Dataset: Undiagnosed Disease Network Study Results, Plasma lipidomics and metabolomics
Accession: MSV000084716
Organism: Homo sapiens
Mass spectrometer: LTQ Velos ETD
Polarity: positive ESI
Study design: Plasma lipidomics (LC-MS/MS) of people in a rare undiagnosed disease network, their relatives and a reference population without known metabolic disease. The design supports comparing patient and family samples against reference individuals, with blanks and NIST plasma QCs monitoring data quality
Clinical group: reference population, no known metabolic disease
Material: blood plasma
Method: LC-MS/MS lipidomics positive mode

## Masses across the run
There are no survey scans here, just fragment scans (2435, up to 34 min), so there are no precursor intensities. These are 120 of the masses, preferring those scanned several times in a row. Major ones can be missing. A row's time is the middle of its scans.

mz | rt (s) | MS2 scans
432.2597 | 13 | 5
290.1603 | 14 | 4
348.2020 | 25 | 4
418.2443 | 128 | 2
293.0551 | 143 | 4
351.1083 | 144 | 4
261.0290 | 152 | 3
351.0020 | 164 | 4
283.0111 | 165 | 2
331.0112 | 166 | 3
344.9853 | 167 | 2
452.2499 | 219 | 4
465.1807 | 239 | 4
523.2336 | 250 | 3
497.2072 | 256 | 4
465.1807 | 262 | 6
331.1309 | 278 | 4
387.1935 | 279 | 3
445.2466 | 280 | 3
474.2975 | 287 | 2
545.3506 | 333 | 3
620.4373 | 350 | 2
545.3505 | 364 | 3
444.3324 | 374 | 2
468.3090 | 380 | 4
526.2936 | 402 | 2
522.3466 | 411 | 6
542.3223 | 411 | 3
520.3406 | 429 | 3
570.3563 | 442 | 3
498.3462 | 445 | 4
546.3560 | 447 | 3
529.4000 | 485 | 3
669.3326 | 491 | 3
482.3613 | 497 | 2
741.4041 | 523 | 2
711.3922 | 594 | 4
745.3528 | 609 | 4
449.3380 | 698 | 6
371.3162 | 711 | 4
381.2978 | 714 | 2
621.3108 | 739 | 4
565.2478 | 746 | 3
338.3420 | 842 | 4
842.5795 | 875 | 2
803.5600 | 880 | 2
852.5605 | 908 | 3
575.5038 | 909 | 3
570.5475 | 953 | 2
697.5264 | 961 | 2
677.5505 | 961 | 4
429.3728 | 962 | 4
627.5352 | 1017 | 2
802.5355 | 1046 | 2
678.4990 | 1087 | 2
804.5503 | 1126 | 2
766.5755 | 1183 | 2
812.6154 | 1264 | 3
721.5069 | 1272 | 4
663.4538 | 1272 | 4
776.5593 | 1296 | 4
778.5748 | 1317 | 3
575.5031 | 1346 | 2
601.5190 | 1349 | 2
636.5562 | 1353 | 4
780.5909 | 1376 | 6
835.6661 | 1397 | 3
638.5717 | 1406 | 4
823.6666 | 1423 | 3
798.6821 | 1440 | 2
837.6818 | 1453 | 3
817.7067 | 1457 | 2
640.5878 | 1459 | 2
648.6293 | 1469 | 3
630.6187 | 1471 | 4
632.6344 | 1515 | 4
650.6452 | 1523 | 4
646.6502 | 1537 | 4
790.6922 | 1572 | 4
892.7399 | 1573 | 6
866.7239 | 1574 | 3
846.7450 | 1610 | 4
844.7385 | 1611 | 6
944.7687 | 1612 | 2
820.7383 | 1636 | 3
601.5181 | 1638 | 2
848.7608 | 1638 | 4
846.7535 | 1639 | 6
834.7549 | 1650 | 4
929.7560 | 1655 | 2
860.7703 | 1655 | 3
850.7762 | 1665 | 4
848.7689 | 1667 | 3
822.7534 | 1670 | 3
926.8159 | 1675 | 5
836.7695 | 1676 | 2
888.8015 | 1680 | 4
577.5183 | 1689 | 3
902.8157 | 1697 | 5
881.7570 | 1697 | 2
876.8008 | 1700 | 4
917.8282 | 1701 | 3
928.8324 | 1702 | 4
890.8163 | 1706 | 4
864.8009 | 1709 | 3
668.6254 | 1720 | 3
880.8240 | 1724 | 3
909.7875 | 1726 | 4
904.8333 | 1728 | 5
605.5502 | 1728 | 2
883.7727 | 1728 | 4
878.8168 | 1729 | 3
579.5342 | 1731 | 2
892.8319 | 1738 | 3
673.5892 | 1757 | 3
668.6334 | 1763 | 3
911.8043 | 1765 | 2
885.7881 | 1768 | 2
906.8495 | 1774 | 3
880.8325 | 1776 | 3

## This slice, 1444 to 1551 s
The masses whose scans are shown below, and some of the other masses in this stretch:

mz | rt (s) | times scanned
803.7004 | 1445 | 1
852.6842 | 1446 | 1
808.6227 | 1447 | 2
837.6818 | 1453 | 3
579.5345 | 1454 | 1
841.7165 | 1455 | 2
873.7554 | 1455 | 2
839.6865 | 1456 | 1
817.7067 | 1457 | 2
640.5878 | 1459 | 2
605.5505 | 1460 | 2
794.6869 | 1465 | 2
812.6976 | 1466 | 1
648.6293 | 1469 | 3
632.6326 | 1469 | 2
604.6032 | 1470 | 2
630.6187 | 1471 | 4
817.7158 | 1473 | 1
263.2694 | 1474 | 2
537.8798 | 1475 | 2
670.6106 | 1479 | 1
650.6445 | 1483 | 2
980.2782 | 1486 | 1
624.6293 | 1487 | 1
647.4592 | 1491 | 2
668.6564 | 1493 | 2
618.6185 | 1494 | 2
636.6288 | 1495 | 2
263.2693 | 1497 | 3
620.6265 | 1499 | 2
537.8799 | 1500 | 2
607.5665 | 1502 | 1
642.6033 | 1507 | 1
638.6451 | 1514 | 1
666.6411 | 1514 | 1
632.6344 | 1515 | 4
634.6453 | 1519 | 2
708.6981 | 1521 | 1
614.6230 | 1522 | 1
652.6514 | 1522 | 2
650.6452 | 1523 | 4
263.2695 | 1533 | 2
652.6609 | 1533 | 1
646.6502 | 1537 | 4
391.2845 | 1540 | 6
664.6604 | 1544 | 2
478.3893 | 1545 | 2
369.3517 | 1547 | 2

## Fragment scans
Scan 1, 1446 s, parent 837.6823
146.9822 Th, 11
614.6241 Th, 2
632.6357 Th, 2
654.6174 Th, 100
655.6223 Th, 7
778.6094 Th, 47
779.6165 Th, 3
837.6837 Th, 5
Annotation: Probably SM 42:1;O2, C47H95N2O6P, as [M+Na]+.
Peak formulas, by exact mass:
  837.6837 C47H95N2NaO6P+ precursor
  778.6094 C44H86NNaO6P+ (C3H9N lost)
  146.9822 C2H5NaO4P+

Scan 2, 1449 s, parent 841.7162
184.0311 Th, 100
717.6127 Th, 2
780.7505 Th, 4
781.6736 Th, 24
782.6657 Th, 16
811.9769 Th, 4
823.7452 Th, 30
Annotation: Probably SM 44:2;O2, C49H97N2O6P, as [M+H]+. This scan alone may not settle the call.

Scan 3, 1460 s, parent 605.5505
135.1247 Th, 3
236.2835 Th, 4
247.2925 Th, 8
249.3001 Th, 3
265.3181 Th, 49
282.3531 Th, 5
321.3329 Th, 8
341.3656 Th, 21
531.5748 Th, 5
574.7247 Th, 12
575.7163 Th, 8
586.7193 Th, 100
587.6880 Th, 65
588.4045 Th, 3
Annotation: Ion formula C39H73O4+; adduct and structure open. This scan alone may not settle the call.

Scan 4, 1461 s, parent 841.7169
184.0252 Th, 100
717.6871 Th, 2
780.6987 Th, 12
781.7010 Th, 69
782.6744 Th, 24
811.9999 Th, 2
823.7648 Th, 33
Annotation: Ion formula probably C49H98N2O6P+. This scan alone may not settle the call.

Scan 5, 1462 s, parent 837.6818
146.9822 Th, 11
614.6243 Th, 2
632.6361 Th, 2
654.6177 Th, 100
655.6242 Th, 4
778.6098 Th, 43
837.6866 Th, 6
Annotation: Probably SM 42:1;O2, C47H95N2O6P, as [M+Na]+.
Peak formulas, by exact mass:
  837.6866 C47H95N2NaO6P+ precursor
  778.6098 C44H86NNaO6P+ (C3H9N lost)
  146.9822 C2H5NaO4P+

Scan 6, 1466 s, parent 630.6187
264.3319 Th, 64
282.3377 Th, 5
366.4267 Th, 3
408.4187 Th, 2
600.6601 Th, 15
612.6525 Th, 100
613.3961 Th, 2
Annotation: Reads as inorganic or metal-containing ion.

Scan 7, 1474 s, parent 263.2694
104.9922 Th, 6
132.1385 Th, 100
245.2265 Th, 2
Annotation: Ion formula probably C14H35N2O2+.
Peak formulas, by exact mass:
  132.1385 C7H18NO+

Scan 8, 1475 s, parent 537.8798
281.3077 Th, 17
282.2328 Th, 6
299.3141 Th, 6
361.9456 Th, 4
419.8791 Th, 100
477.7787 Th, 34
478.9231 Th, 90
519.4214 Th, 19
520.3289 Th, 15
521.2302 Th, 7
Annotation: Reads as inorganic or metal-containing ion.

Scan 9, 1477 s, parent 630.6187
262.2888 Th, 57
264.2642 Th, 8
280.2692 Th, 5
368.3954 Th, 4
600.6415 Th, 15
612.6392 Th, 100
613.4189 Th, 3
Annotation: Ion formula C42H80NO2+; adduct and structure open. This scan alone may not settle the call. Much of the strong signal is not assigned to this ion.

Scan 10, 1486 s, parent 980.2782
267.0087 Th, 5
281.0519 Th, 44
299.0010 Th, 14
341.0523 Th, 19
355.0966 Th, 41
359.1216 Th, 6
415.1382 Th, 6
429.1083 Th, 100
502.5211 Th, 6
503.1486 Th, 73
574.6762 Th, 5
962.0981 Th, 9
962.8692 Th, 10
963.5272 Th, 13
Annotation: Ion C45H51NNaO22+, likely [M+Na]+ of C45H51NO22; structure open. This scan alone may not settle the call.
Peak formulas, by exact mass:
  429.1083 C11H25O17+
  355.0966 C23H15O4+
  299.0010 C9H8NaO10+
  281.0519 C9H13O10+

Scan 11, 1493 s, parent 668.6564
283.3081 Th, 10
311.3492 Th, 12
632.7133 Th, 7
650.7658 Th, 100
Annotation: Ion formula C42H86NO4+; adduct and structure open. This scan alone may not settle the call. Much of the strong signal is not assigned to this ion.

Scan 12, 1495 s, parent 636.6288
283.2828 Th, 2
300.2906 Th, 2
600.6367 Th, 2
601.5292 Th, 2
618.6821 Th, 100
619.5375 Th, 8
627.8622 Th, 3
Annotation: Ion formula C41H82NO3+; adduct and structure open. This scan alone may not settle the call. Much of the strong signal is not assigned to this ion.

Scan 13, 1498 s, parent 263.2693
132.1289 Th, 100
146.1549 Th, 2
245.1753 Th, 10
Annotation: Ion formula probably C14H35N2O2+. This scan alone may not settle the call. Much of the strong signal is not assigned to this ion.

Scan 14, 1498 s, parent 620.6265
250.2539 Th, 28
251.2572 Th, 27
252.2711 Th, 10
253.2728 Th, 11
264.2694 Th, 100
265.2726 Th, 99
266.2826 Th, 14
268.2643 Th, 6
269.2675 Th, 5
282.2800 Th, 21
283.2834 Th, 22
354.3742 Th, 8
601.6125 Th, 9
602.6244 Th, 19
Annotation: Ion formula probably C41H80NO2+. What was isolated is the M+2 isotope of that ion.

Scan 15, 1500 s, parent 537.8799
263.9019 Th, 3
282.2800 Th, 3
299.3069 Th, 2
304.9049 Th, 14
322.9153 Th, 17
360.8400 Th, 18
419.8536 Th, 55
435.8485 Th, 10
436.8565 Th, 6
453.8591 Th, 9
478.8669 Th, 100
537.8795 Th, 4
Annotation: Reads as inorganic or metal-containing ion.

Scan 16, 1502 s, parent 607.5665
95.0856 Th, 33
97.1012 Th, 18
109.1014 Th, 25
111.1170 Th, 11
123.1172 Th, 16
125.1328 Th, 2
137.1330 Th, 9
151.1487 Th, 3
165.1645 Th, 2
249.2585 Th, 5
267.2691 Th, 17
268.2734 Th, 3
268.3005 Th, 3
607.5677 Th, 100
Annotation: Ion formula C39H75O4+; adduct and structure open.
Peak formulas, by exact mass:
  607.5677 C39H75O4+ precursor
  267.2691 C18H35O+
  249.2585 C18H33+
  165.1645 C12H21+
  151.1487 C11H19+
  137.1330 C10H17+
  125.1328 C9H17+
  123.1172 C9H15+
  111.1170 C8H15+
  109.1014 C8H13+
  97.1012 C7H13+
  95.0856 C7H11+

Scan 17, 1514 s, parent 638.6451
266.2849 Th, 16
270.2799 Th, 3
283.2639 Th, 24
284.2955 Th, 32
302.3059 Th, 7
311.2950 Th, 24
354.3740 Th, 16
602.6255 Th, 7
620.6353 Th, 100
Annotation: Probably Cer 41:0;O2, C41H83NO3, as [M+H]+.
Peak formulas, by exact mass:
  620.6353 C41H82NO2+ (H2O lost)
  602.6255 C41H80NO+ (2 H2O lost)
  354.3740 C23H48NO+
  311.2950 C20H39O2+
  302.3059 C18H40NO2+
  284.2955 C18H38NO+
  283.2639 C18H35O2+
  266.2849 C18H36N+

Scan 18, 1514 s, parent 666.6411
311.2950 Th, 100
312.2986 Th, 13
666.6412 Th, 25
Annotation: Ion formula probably C42H84NO4+.
Peak formulas, by exact mass:
  666.6412 C42H84NO4+ precursor
  311.2950 C20H39O2+

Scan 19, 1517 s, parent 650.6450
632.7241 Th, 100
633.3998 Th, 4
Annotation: Ion formula probably C42H84NO3+. Much of the strong signal is not assigned to this ion.

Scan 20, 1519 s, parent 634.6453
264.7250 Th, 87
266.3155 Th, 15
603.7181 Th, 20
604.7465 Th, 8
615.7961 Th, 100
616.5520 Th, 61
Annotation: Reads as inorganic or metal-containing ion.

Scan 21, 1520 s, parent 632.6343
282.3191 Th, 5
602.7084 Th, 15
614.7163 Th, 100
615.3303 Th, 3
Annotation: Ion formula probably C42H82NO2+. This scan alone may not settle the call. Much of the strong signal is not assigned to this ion.

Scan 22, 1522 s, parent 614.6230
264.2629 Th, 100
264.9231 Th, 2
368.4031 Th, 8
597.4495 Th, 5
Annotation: Ion formula probably C42H80NO+. This scan alone may not settle the call. Much of the strong signal is not assigned to this ion.

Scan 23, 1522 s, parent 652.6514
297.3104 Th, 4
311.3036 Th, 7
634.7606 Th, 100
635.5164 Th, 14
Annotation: Ion formula probably C42H84NO3+. What was isolated is the M+2 isotope of that ion.

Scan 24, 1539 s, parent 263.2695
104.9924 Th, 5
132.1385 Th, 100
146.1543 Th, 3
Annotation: Ion formula probably C14H35N2O2+.
Peak formulas, by exact mass:
  132.1385 C7H18NO+

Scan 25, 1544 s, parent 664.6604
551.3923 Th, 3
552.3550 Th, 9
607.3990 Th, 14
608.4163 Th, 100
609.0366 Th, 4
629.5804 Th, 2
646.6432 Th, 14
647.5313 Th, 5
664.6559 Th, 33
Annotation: Ion formula C43H86NO3+; adduct and structure open. This scan alone may not settle the call. Much of the strong signal is not assigned to this ion.

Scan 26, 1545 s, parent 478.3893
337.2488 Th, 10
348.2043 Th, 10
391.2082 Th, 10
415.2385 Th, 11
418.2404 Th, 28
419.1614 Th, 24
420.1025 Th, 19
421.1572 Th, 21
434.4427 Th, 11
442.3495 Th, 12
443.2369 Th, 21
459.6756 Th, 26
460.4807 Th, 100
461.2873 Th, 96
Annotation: Ion formula probably C29H52NO4+. This scan alone may not settle the call.

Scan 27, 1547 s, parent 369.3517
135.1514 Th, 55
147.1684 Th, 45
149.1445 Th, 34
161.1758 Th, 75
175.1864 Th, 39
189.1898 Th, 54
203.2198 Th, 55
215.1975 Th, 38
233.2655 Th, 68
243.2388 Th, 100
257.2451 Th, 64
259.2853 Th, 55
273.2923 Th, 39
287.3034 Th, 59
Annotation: Ion formula C27H45+; adduct and structure open. This scan alone may not settle the call. Much of the strong signal is not assigned to this ion.

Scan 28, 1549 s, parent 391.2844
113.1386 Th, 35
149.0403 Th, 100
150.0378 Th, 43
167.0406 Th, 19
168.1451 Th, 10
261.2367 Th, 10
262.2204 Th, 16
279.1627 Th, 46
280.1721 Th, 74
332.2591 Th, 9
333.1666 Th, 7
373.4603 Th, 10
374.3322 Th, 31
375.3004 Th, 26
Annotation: Ion formula probably C24H39O4+. This scan alone may not settle the call. Much of the strong signal is not assigned to this ion.

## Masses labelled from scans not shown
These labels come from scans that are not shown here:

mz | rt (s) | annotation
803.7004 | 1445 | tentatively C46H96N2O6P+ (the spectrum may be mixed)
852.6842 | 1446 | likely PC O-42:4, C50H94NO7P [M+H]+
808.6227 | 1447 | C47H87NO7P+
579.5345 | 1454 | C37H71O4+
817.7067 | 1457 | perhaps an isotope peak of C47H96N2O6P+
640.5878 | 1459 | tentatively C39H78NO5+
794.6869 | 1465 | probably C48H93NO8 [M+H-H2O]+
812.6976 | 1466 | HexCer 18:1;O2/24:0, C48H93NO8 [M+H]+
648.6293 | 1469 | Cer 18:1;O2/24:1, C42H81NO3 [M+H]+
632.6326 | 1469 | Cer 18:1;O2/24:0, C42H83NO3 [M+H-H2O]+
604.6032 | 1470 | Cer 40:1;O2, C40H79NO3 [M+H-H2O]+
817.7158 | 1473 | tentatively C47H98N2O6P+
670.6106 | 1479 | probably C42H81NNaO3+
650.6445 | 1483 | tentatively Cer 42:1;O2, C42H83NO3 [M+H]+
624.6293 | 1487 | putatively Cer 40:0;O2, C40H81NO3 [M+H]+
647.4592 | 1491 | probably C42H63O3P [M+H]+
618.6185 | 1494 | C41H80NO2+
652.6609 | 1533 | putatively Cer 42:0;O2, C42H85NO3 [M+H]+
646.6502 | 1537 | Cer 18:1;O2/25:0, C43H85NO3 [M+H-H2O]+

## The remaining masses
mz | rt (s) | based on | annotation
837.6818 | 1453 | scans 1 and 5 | likely SM 42:1;O2, C47H95N2O6P [M+Na]+
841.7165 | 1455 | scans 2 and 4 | likely SM 44:2;O2, C49H97N2O6P [M+H]+
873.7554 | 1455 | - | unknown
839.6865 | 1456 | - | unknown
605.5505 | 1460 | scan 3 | probably C39H73O4+
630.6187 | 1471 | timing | probably [M+H-H2O]+ of the molecule that gives 648.6293 (Cer 18:1;O2/24:1)
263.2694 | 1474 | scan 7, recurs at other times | tentatively C14H35N2O2+ (perhaps background, or a peak's tail)
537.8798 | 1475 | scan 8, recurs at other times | probably an inorganic or metal-containing ion (perhaps background, or a peak's tail)
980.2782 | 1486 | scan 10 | probably C45H51NO22 [M+Na]+
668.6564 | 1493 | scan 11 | probably C42H86NO4+ (the spectrum may be mixed)
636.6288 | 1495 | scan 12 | probably C41H82NO3+ (the spectrum may be mixed)
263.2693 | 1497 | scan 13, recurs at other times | tentatively C14H35N2O2+ (the spectrum may be mixed) (perhaps background, or a peak's tail)
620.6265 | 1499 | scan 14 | perhaps an isotope peak of C41H80NO2+
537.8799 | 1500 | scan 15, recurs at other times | probably an inorganic or metal-containing ion (perhaps background, or a peak's tail)
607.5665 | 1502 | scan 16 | C39H75O4+
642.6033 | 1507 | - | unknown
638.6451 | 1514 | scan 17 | likely Cer 41:0;O2, C41H83NO3 [M+H]+
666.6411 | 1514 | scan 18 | tentatively C42H84NO4+
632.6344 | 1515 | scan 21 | tentatively C42H82NO2+ (the spectrum may be mixed)
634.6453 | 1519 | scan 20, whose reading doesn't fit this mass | unknown
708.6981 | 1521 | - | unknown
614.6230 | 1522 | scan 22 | tentatively C42H80NO+ (the spectrum may be mixed)
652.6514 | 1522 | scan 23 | perhaps an isotope peak of C42H84NO3+
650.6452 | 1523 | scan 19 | tentatively C42H84NO3+ (the spectrum may be mixed)
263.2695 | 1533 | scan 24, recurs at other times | tentatively C14H35N2O2+ (perhaps background, or a peak's tail)
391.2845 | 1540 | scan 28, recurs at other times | tentatively C24H39O4+ (the spectrum may be mixed) (perhaps background, or a peak's tail)
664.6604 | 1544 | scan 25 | probably C43H86NO3+ (the spectrum may be mixed)
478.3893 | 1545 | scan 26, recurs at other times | tentatively C29H52NO4+ (perhaps background, or a peak's tail)
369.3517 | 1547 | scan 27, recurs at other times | probably C27H45+ (the spectrum may be mixed) (perhaps background, or a peak's tail)

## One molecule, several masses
- At 1469 s, 2 masses probably come from one molecule, Cer 18:1;O2/24:1 (C42H81NO3): 648.6293 [M+H]+ and 630.6187 [M+H-H2O]+.